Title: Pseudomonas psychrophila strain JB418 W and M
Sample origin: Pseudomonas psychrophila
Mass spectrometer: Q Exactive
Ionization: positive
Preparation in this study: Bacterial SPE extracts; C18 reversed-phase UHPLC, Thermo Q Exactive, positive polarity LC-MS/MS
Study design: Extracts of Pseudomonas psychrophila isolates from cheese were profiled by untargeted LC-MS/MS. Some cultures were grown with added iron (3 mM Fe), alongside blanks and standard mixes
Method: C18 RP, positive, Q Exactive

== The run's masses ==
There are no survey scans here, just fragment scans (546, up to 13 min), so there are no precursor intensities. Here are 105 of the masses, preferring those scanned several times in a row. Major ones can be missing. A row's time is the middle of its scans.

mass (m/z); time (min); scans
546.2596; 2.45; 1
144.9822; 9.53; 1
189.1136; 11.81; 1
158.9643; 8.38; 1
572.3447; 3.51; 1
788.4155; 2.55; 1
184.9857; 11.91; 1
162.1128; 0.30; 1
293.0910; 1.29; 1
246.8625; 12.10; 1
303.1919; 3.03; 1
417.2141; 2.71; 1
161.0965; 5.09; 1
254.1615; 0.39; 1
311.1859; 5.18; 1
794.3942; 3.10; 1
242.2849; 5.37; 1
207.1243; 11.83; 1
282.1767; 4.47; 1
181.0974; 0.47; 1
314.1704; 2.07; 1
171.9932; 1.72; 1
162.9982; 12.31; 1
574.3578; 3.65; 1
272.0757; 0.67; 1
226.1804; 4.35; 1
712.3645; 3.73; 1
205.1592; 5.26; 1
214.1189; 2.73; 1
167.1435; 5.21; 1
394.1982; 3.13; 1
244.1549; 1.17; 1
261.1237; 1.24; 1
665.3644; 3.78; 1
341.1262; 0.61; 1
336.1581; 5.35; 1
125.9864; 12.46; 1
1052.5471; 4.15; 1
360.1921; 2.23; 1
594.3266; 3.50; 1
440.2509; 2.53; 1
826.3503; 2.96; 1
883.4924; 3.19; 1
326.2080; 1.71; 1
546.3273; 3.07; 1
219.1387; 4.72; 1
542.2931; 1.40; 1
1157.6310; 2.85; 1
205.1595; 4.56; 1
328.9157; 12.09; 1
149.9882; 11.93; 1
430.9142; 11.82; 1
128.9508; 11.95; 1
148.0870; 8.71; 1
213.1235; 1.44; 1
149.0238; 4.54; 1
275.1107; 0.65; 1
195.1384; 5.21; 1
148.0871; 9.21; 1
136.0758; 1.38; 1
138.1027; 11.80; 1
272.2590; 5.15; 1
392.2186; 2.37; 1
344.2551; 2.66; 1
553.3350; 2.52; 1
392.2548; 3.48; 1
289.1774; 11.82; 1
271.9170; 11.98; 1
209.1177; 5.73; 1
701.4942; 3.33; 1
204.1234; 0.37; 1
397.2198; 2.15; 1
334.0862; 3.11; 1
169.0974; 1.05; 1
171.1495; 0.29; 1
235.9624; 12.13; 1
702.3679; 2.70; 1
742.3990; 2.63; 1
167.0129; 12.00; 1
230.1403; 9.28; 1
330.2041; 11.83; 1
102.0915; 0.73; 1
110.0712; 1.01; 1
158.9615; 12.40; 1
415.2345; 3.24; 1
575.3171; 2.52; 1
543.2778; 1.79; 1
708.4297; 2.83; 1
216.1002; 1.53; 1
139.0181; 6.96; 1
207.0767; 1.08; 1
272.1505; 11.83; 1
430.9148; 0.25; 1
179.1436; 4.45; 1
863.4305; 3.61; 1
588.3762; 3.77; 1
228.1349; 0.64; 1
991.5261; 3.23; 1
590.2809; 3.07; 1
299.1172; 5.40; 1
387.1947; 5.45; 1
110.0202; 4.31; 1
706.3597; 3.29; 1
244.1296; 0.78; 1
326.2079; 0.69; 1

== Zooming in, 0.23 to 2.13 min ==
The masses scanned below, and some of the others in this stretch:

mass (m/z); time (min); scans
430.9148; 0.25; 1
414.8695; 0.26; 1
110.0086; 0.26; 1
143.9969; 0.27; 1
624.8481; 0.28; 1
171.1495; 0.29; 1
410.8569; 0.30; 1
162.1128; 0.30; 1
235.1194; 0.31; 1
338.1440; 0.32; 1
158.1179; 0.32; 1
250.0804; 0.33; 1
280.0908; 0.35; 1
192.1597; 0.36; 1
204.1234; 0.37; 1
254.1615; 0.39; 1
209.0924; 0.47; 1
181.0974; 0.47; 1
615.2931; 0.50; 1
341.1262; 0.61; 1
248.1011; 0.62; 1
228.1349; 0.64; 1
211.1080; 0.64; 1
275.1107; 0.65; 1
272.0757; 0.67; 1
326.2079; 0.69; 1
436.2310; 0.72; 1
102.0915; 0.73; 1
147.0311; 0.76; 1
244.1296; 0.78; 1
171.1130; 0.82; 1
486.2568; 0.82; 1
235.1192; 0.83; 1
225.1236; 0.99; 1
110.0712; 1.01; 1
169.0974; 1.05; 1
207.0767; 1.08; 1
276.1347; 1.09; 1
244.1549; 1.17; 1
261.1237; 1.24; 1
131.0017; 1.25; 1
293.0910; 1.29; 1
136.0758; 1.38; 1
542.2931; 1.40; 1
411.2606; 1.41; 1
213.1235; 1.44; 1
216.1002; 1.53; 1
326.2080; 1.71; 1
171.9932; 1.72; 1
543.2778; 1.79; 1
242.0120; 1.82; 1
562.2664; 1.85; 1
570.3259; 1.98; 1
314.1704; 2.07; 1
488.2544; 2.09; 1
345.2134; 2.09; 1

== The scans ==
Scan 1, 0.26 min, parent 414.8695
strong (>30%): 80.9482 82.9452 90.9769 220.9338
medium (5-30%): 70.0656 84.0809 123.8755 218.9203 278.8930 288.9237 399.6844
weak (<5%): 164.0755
Reads as inorganic or metal-containing ion. Confidence 0.80.

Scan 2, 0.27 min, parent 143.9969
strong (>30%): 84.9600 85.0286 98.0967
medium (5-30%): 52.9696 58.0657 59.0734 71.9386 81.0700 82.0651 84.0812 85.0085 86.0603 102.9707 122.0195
Reads as inorganic or metal-containing ion. A better scan would help confirm this. Confidence 0.75.

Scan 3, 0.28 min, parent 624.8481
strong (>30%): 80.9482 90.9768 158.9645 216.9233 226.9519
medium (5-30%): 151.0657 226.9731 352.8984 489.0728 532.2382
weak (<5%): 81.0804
Reads as inorganic or metal-containing ion. Confidence 0.80.

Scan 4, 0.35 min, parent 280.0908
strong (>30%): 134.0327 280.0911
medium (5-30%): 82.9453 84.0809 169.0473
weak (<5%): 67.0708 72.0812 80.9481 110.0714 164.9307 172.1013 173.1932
Ion formula probably C10H15N3NaO5+. Confidence 0.86.
Fragment ions: 84.0809 C5H10N+ | 134.0327 C4H5N3NaO+ | 169.0473 C6H10NaO4+ | 280.0911 precursor

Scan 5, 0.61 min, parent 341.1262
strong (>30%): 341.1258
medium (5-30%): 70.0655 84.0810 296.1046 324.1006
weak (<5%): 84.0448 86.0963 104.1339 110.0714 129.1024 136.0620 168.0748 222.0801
C12H22N4NaO4S+; most likely C12H22N4O4S as [M+Na]+. No structure assigned. Confidence 0.98. Likely class: Carboxylic acids and derivatives.
Fragment ions: 70.0655 C4H8N+ | 84.0448 C4H6NO+ | 84.0810 C5H10N+ | 86.0963 C5H12N+ | 110.0714 C5H8N3+ | 129.1024 C6H13N2O+ | 168.0748 C5H11N3NaO2+ | 222.0801 C8H16NO4S+ | 296.1046 C11H19N3NaO3S+ loss of CH3NO | 341.1258 precursor
Structure candidates for C12H22N4O4S [M+Na]+, most likely first: CSCCC(NC(C)=O)C(=O)NC(CCC(N)=O)C(N)=O (in silico) 12% | not listed 88%

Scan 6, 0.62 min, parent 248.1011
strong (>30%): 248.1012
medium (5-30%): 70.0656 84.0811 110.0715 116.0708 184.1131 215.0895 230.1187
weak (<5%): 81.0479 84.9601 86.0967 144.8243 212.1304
The ion is C10H15N3NaO3+. This ion alone may not settle the call. Confidence 0.92.
Fragment ions: 70.0656 C4H8N+ | 84.0811 C5H10N+ | 86.0967 C5H12N+ | 110.0715 C5H8N3+ | 116.0708 C5H10NO2+ | 248.1012 precursor

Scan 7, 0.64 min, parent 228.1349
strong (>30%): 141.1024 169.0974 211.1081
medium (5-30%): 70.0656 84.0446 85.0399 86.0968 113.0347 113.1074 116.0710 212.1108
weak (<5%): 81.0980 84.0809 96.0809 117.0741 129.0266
C10H18N3O3+; most likely C10H17N3O3 as [M+H]+. No structure assigned. Confidence 0.89. Likely class: Carboxylic acids and derivatives.
Fragment ions: 70.0656 C4H8N+ | 84.0446 C4H6NO+ | 85.0399 C3H5N2O+ | 86.0968 C5H12N+ | 96.0809 C6H10N+ | 113.0347 C4H5N2O2+ | 113.1074 C6H13N2+ | 116.0710 C5H10NO2+ | 141.1024 C7H13N2O+ loss of C3H5NO2 | 169.0974 C8H13N2O2+ loss of C2H5NO | 211.1081 C10H15N2O3+ loss of NH3
Structure candidates for C10H17N3O3 [M+H]+, most likely first: Cordycedipeptide A, CCC(C)C1NC(=O)C(CC(N)=O)NC1=O 39% | CC(C)CC1NC(=O)C(CC(N)=O)NC1=O 20% | not listed 41%

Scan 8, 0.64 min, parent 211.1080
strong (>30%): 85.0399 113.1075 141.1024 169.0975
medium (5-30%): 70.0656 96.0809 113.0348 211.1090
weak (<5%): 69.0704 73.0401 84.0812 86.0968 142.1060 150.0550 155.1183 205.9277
Appears at about the same time as scan 7, and together they fit one molecule, C10H17N3O3, as [M+H]+ there and [M+H-NH3]+ here. So this ion is probably C10H15N2O3+.
Fragment ions: 70.0656 C4H8N+ | 85.0399 C3H5N2O+ | 86.0968 C5H12N+ | 96.0809 C6H10N+ | 113.0348 C4H5N2O2+ loss of C6H10O | 113.1075 C6H13N2+ loss of C4H2O3 | 141.1024 C7H13N2O+ loss of C3H2O2 | 169.0975 C8H13N2O2+ loss of C2H2O | 211.1090 precursor
Structure candidates for C10H14N2O3 [M+H]+, most likely first: 1-acetyl-3-(2-methylpropylidene)piperazine-2,5-dione, CC(=O)N1CC(=O)NC(=CC(C)C)C1=O 16% | not listed 84%

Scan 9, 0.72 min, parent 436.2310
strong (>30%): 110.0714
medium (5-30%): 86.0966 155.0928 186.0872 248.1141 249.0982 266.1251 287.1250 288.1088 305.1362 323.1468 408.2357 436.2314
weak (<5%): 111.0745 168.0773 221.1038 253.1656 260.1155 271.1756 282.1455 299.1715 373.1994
C19H30N7O5+; most likely C19H29N7O5 as [M+H]+. No structure assigned. Confidence 0.97.
Fragment ions: 86.0966 C5H12N+ | 110.0714 C5H8N3+ | 155.0928 C6H11N4O+ | 186.0872 C7H12N3O3+ | 221.1038 C10H13N4O2+ | 248.1141 C11H14N5O2+ | 249.0982 C11H13N4O3+ | 253.1656 C12H21N4O2+ | 266.1251 C11H16N5O3+ | 287.1250 C13H15N6O2+ | 288.1088 C13H14N5O3+ | 305.1362 C13H17N6O3+ | 323.1468 C13H19N6O4+ | 408.2357 C18H30N7O4+ loss of CO | 436.2314 precursor

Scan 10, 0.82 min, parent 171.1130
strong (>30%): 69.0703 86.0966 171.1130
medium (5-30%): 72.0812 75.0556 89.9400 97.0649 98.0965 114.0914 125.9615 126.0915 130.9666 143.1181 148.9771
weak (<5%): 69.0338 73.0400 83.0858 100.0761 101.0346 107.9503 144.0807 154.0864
C8H15N2O2+; most likely C8H14N2O2 as [M+H]+. No structure assigned. Confidence 0.95.
Fragment ions: 69.0703 C5H9+ | 72.0812 C4H10N+ loss of C4H5NO2 | 75.0556 C2H7N2O+ loss of C6H8O | 86.0966 C5H12N+ loss of C3H3NO2 | 97.0649 C6H9O+ loss of C2H6N2O | 98.0965 C6H12N+ loss of C2H3NO2 | 114.0914 C6H12NO+ loss of C2H3NO | 126.0915 C7H12NO+ loss of CH3NO | 143.1181 C7H15N2O+ loss of CO | 171.1130 precursor
Structure candidates for C8H14N2O2 [M+H]+, most likely first: 3,3-diethylpiperazine-2,5-dione, CCC1(CC)NC(=O)CNC1=O 33% | 5,5-diethyl-1,3-diazinane-4,6-dione, CCC1(CC)C(=O)NCNC1=O 18% | 3,3-diethylpiperazine-2,6-dione, CCC1(CC)NCC(=O)NC1=O 5% | not listed 44%

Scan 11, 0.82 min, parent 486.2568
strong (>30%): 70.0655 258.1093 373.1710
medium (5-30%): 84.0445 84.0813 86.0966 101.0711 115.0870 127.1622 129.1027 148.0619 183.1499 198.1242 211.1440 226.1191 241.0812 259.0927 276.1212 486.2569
C21H36N5O8+; most likely C21H35N5O8 as [M+H]+. No structure assigned. Confidence 0.98. Likely class: Polypeptides.
Fragment ions: 70.0655 C4H8N+ | 84.0445 C4H6NO+ | 84.0813 C5H10N+ | 86.0966 C5H12N+ | 101.0711 C4H9N2O+ | 115.0870 C5H11N2O+ | 129.1027 C6H13N2O+ | 148.0619 C6H6N5+ | 183.1499 C10H19N2O+ | 198.1242 C9H16N3O2+ | 211.1440 C11H19N2O2+ | 226.1191 C10H16N3O3+ | 258.1093 C10H16N3O5+ | 259.0927 C10H15N2O6+ | 486.2569 precursor
Structure candidates for C21H35N5O8 [M+H]+, most likely first: CCC(C)C(N)C(=O)N1CCCC1C(=O)NC(CCC(N)=O)C(=O)NC(CCC(=O)O)C(=O)O (in silico) 7% | CC(C)CC(N)C(=O)N1CCCC1C(=O)NC(CCC(N)=O)C(=O)NC(CCC(=O)O)C(=O)O (in silico) 3% | not listed 90%

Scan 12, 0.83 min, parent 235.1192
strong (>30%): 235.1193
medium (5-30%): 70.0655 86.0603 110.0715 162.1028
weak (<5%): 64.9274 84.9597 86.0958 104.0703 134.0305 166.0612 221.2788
The ion is C11H15N4O2+. Confidence 1.00. Likely class: Carboxylic acids and derivatives.
Fragment ions: 70.0655 C4H8N+ | 86.0603 C4H8NO+ | 86.0958 C5H12N+ | 104.0703 C4H10NO2+ | 110.0715 C5H8N3+ | 162.1028 C9H12N3+ loss of C2H3NO2 | 166.0612 C7H8N3O2+ loss of C4H7N | 235.1193 precursor

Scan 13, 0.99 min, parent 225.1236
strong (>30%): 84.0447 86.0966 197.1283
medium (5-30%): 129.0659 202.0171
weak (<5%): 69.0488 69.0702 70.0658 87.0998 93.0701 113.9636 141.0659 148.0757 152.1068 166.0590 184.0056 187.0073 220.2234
The ion is C11H17N2O3+. Confidence 1.00. Likely class: Carboxylic acids and derivatives.
Fragment ions: 84.0447 C4H6NO+ | 86.0966 C5H12N+ | 129.0659 C5H9N2O2+ loss of C6H8O | 141.0659 C6H9N2O2+ loss of C5H8O | 197.1283 C10H17N2O2+ loss of CO
Structure candidates, most likely first: Pyroglutamylleucine, CC(C)CC(NC(=O)C1CCC(=O)N1)C(=O)O as [M+H-H2O]+ 14% | CC(C)CC1NC(=O)C(CCC(=O)O)NC1=O as [M+H-H2O]+ 13% | CC(C)CC1NC(=O)C2CC(=O)CN2C1=O as [M+H]+ (in silico) 3% | not listed 70%

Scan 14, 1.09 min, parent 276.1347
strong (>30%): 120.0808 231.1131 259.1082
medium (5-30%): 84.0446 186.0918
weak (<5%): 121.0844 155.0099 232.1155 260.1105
The ion is C14H18N3O3+. Confidence 1.00. Likely class: Carboxylic acids and derivatives.
Fragment ions: 84.0446 C4H6NO+ | 120.0808 C8H10N+ | 186.0918 C12H12NO+ loss of C2H6N2O2 | 231.1131 C13H15N2O2+ loss of CH3NO | 259.1082 C14H15N2O3+ loss of NH3

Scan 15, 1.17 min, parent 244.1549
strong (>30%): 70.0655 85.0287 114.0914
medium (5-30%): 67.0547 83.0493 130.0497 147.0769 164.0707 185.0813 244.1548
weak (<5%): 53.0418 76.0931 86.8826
The ion is C12H22NO4+. Confidence 1.00. Likely class: Fatty Acyls.
Fragment ions: 67.0547 C5H7+ | 70.0655 C4H8N+ | 83.0493 C5H7O+ | 85.0287 C4H5O2+ | 114.0914 C6H12NO+ | 130.0497 C5H8NO3+ | 164.0707 C9H10NO2+ | 185.0813 C9H13O4+ loss of C3H9N | 244.1548 precursor

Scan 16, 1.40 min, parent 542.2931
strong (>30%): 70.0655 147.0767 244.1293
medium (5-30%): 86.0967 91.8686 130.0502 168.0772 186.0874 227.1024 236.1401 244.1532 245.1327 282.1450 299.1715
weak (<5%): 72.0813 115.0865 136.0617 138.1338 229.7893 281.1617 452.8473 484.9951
C23H40N7O8+; most likely C23H39N7O8 as [M+H]+. No structure assigned. Confidence 0.97. Likely class: Polypeptides.
Fragment ions: 70.0655 C4H8N+ | 86.0967 C5H12N+ | 130.0502 C5H8NO3+ | 147.0767 C5H11N2O3+ | 168.0772 C7H10N3O2+ | 186.0874 C7H12N3O3+ | 227.1024 C10H15N2O4+ | 236.1401 C12H18N3O2+ | 244.1293 C10H18N3O4+ | 281.1617 C13H21N4O3+ | 282.1450 C13H20N3O4+
Structure candidates for C23H39N7O8 [M+H]+, most likely first: CC(C)CC(NC(=O)CNC(=O)C(N)CCC(N)=O)C(=O)N1CCCC1C(=O)NC(CCC(N)=O)C(=O)O (in silico) 10% | CCC(C)C(NC(=O)CNC(=O)C(N)CCC(N)=O)C(=O)N1CCCC1C(=O)NC(CCC(N)=O)C(=O)O (in silico) 3% | not listed 87%

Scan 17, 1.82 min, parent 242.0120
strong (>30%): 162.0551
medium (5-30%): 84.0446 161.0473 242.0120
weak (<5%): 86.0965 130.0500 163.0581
C9H8NO5S+; most likely C9H7NO5S as [M+H]+. No structure assigned. Confidence 0.99.
Fragment ions: 161.0473 C9H7NO2+• | 162.0551 C9H8NO2+ loss of SO3 | 242.0120 precursor
Structure candidates for C9H7NO5S [M+H]+, most likely first: (8-hydroxyquinolin-5-yl) hydrogen sulfate, O=S(=O)(O)Oc1ccc(O)c2ncccc12 18% | not listed 82%

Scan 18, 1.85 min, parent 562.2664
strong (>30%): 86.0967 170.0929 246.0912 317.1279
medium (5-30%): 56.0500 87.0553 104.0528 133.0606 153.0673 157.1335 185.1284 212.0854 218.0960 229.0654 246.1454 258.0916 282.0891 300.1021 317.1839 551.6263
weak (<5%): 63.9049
C22H40N7O8S+; most likely C22H39N7O8S as [M+H]+. No structure assigned. Confidence 1.00. Likely class: Carboxylic acids and derivatives.
Fragment ions: 56.0500 C3H6N+ | 86.0967 C5H12N+ | 87.0553 C3H7N2O+ | 104.0528 C4H10NS+ | 133.0606 C4H9N2O3+ | 157.1335 C8H17N2O+ | 170.0929 C7H12N3O2+ | 185.1284 C9H17N2O2+ | 212.0854 C9H14N3OS+ | 246.1454 C10H20N3O4+
Structure candidates for C22H39N7O8S [M+H]+, most likely first: CSCCC(NC(=O)C(N)CC(N)=O)C(=O)NC(C)C(=O)NC(CC(C)C)C(=O)NC(CC(N)=O)C(=O)O (in silico) 13% | not listed 87%

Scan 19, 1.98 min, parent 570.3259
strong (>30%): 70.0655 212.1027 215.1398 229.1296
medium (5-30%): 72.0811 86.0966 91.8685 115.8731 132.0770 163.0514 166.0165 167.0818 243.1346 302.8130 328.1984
C25H44N7O8+; most likely C25H43N7O8 as [M+H]+. No structure assigned. Confidence 0.99. Likely class: Polypeptides.
Fragment ions: 70.0655 C4H8N+ | 72.0811 C4H10N+ | 86.0966 C5H12N+ | 132.0770 C4H10N3O2+ | 163.0514 C8H7N2O2+ | 167.0818 C8H11N2O2+ | 212.1027 C9H14N3O3+ | 215.1398 C10H19N2O3+ | 229.1296 C9H17N4O3+ | 243.1346 C11H19N2O4+ | 328.1984 C14H26N5O4+

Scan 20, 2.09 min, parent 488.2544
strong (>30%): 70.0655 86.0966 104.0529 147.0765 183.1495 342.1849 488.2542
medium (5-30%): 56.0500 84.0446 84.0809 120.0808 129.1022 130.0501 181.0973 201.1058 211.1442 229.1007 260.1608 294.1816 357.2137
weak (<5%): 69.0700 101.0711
C21H38N5O6S+; most likely C21H37N5O6S as [M+H]+. No structure assigned. Confidence 0.99. Likely class: Polypeptides.
Fragment ions: 56.0500 C3H6N+ | 69.0700 C5H9+ | 70.0655 C4H8N+ | 84.0446 C4H6NO+ | 84.0809 C5H10N+ | 86.0966 C5H12N+ | 101.0711 C4H9N2O+ | 104.0529 C4H10NS+ | 120.0808 C8H10N+ | 129.1022 C6H13N2O+ | 130.0501 C5H8NO3+ | 147.0765 C5H11N2O3+ | 181.0973 C9H13N2O2+ | 183.1495 C10H19N2O+ | 201.1058 C9H17N2OS+ | 211.1442 C11H19N2O2+ | 260.1608 C11H22N3O4+ | 294.1816 C15H24N3O3+ | 342.1849 C16H28N3O3S+ | 357.2137 C16H29N4O5+ | 488.2542 precursor
Structure candidates for C21H37N5O6S [M+H]+, most likely first: CCC(C)C(NC(=O)C1CCCN1C(=O)C(N)CCSC)C(=O)NC(CCC(N)=O)C(=O)O (in silico) 9% | CSCCC(N)C(=O)N1CCCC1C(=O)NC(CC(C)C)C(=O)NC(CCC(N)=O)C(=O)O (in silico) 3% | not listed 88%

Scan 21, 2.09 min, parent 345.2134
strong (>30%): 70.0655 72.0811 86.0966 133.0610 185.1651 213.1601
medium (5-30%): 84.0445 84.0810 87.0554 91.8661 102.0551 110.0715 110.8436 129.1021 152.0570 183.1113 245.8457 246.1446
C15H29N4O5+; most likely C15H28N4O5 as [M+H]+. No structure assigned. Confidence 0.97. Likely class: Polypeptides.
Fragment ions: 70.0655 C4H8N+ | 72.0811 C4H10N+ | 84.0445 C4H6NO+ | 84.0810 C5H10N+ | 86.0966 C5H12N+ | 87.0554 C3H7N2O+ | 102.0551 C4H8NO2+ | 110.0715 C5H8N3+ | 129.1021 C6H13N2O+ | 133.0610 C4H9N2O3+ | 185.1651 C10H21N2O+ | 213.1601 C11H21N2O2+ | 246.1446 C10H20N3O4+ loss of C5H9NO
Structure candidates for C15H28N4O5 [M+H]+, most likely first: Val-Leu-Asn, CC(C)CC(NC(=O)C(N)C(C)C)C(=O)NC(CC(N)=O)C(=O)O 21% | Val-Ile-Asn, CCC(C)C(NC(=O)C(N)C(C)C)C(=O)NC(CC(N)=O)C(=O)O 8% | not listed 71%

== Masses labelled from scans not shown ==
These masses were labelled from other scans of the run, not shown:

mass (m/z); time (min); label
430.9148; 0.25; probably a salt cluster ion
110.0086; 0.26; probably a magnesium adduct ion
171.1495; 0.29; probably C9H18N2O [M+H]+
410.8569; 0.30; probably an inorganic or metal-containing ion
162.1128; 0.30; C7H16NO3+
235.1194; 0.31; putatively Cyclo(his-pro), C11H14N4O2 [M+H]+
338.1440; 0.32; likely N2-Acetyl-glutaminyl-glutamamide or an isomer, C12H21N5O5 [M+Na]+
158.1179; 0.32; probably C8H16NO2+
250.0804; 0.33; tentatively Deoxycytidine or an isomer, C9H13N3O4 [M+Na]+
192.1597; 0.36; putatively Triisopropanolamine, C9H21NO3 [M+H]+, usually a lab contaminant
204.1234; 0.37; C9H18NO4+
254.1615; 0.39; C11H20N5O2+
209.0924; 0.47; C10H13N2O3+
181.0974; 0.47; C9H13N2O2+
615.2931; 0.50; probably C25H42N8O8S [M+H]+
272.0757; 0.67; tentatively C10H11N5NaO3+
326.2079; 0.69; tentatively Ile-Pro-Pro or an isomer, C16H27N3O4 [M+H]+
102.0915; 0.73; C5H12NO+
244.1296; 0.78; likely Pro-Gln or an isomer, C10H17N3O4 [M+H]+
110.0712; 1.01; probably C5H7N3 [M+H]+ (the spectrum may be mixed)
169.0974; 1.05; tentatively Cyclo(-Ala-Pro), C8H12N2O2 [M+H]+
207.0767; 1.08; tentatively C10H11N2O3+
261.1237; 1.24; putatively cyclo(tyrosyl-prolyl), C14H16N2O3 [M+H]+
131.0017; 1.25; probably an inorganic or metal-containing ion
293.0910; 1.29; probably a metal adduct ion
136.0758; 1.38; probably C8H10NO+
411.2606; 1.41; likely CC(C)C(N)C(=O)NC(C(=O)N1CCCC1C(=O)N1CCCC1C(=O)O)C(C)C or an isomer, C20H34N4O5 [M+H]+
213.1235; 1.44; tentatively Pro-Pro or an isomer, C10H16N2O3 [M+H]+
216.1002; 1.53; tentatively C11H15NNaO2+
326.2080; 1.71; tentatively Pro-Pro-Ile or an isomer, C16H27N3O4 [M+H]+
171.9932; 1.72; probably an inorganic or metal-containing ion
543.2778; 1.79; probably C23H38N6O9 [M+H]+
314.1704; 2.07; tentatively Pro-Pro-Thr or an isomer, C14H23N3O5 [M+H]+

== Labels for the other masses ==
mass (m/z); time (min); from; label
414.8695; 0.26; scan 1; probably an inorganic or metal-containing ion
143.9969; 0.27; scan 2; probably an inorganic or metal-containing ion
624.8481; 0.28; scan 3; probably an inorganic or metal-containing ion
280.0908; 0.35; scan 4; tentatively C10H15N3NaO5+
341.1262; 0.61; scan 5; probably C12H22N4O4S [M+Na]+
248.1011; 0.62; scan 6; probably C10H15N3NaO3+
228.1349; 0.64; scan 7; probably C10H17N3O3 [M+H]+
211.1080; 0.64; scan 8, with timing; probably [M+H-NH3]+ of the molecule that gives 228.1349 (C10H17N3O3)
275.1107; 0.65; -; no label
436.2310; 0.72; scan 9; probably C19H29N7O5 [M+H]+
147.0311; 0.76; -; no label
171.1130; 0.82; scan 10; probably C8H14N2O2 [M+H]+
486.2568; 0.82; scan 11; probably C21H35N5O8 [M+H]+
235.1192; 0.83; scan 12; C11H15N4O2+
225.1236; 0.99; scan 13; C11H17N2O3+
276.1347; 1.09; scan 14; C14H18N3O3+
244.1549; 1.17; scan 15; C12H22NO4+
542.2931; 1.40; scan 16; probably C23H39N7O8 [M+H]+
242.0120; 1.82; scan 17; probably C9H7NO5S [M+H]+
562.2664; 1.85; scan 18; probably C22H39N7O8S [M+H]+
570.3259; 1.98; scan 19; probably C25H43N7O8 [M+H]+
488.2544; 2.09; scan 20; probably C21H37N5O6S [M+H]+
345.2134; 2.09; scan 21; probably C15H28N4O5 [M+H]+

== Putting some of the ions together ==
- At 0.64 min, 2 masses probably come from one molecule, C10H17N3O3: 228.1349 [M+H]+ and 211.1080 [M+H-NH3]+.